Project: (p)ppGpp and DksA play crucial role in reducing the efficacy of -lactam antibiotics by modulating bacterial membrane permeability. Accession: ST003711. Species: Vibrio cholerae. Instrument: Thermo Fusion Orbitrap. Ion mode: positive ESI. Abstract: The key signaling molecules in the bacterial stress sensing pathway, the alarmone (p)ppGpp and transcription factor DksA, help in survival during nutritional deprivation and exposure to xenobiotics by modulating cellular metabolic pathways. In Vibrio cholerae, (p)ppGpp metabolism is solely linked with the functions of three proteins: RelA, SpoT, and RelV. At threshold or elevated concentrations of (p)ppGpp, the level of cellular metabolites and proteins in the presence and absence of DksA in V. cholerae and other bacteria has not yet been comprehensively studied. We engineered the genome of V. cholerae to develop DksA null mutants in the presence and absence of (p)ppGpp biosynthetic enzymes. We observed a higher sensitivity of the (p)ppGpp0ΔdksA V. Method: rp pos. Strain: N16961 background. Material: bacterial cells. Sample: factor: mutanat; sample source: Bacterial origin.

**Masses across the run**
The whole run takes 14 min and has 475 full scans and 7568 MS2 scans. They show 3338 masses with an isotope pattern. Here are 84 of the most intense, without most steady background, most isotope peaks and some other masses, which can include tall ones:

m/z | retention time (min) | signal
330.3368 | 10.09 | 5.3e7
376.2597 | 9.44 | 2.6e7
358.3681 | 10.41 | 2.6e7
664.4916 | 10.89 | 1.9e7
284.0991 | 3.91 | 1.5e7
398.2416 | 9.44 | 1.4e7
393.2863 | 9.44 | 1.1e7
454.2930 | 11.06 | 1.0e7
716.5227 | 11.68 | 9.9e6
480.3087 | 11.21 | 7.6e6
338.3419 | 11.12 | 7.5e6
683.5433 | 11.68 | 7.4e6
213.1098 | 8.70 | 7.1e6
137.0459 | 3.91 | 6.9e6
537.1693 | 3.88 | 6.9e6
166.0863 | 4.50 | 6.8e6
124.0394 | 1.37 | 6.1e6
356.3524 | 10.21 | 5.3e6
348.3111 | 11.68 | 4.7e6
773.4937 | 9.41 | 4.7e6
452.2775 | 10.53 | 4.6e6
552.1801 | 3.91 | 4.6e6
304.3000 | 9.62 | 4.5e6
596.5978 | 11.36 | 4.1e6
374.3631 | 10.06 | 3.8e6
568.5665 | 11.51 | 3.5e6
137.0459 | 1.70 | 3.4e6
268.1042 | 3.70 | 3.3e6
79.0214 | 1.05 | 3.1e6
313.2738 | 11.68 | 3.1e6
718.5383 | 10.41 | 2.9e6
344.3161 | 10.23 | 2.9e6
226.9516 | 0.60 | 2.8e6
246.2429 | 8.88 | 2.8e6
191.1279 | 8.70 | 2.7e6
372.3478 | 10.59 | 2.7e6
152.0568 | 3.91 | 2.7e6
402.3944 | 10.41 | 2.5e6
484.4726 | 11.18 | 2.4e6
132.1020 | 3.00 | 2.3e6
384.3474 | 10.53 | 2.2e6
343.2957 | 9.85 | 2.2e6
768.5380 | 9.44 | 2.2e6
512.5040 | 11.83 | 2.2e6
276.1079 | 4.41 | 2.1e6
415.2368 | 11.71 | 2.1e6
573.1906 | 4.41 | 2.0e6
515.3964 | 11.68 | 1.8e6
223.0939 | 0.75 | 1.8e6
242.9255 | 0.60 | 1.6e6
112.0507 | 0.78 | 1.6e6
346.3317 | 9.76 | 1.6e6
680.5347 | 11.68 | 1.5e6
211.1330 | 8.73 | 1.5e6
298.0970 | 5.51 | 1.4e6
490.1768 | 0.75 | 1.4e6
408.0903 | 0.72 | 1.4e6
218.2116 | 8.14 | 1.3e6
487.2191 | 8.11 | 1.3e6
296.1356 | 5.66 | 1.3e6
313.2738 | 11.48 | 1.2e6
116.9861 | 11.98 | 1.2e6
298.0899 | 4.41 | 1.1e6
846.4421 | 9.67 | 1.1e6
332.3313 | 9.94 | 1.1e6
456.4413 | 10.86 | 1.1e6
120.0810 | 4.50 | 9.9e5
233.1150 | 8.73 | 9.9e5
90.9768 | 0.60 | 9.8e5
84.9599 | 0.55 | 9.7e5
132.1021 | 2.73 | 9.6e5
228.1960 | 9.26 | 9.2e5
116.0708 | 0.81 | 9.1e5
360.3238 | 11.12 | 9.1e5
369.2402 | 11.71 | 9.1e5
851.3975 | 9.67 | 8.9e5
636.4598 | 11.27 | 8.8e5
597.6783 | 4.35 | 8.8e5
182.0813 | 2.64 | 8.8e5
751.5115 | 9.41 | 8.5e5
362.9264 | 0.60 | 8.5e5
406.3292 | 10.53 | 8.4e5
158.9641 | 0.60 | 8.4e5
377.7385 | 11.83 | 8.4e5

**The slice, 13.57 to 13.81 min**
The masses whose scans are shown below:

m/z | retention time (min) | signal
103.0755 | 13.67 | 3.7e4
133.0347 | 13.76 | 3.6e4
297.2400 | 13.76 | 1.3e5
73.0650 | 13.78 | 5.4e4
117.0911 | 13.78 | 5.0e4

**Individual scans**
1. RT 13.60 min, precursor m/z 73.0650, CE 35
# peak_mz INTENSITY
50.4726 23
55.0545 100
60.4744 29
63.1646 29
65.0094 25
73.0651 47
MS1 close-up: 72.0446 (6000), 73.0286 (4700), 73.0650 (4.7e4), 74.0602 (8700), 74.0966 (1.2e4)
The ion is C4H9O+.

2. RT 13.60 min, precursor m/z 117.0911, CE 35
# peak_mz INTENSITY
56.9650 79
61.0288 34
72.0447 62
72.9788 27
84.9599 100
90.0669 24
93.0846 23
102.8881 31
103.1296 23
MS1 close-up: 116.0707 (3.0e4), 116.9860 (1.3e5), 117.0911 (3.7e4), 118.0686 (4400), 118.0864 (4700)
C6H13O2+; most likely C6H12O2 as [M+H]+. No structure assigned. Some main peaks are unassigned, so the spectrum may be mixed. The spectrum may be mixed.

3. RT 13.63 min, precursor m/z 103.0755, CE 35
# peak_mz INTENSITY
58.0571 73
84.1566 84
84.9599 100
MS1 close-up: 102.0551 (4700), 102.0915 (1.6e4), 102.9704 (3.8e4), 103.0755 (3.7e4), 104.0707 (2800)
Ion formula probably C5H11O2+. This scan alone may not settle the call. Some main peaks are unassigned, so the spectrum may be mixed. The spectrum may be mixed.

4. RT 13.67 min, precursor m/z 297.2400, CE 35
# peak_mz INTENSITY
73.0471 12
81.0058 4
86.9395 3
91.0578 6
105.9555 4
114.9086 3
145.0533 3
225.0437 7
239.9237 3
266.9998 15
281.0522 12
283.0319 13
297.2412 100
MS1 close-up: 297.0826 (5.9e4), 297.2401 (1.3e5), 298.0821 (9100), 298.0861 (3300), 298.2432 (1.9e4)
The ion is C16H34NaO3+. This ion alone may not settle the call.

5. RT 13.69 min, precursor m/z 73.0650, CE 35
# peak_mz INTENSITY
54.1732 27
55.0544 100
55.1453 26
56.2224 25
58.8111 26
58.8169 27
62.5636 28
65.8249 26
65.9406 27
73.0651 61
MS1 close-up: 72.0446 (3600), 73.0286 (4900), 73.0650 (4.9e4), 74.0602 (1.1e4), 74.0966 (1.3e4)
The ion is C4H9O+. Some main peaks are unassigned, so the spectrum may be mixed.

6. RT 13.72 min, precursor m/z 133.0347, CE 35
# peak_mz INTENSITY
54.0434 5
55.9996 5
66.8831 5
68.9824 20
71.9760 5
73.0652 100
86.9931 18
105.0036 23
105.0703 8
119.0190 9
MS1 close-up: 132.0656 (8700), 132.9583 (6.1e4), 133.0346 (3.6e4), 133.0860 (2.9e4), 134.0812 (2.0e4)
Probably not a sample metabolite as such: magnesium adduct ion, MgC3H9O4+. The spectrum may be mixed.

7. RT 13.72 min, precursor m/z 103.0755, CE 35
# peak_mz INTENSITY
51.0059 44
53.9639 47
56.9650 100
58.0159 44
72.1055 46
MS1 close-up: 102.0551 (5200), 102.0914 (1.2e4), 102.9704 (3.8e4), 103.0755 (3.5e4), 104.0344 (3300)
C5H11O2+; most likely C5H10O2 as [M+H]+. No structure assigned. Some main peaks are unassigned, so the spectrum may be mixed. The spectrum may be mixed.

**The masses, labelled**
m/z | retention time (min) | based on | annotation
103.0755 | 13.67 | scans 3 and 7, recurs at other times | probably C5H10O2 [M+H]+ (the spectrum may be mixed) (perhaps background, or a peak's tail)
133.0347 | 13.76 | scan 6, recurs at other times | probably a magnesium adduct ion (perhaps background, or a peak's tail)
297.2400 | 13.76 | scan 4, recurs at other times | probably C16H34NaO3+ (perhaps background, or a peak's tail)
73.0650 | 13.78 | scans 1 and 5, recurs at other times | probably C4H9O+ (perhaps background, or a peak's tail)
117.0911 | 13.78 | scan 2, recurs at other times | probably C6H12O2 [M+H]+ (the spectrum may be mixed) (perhaps background, or a peak's tail)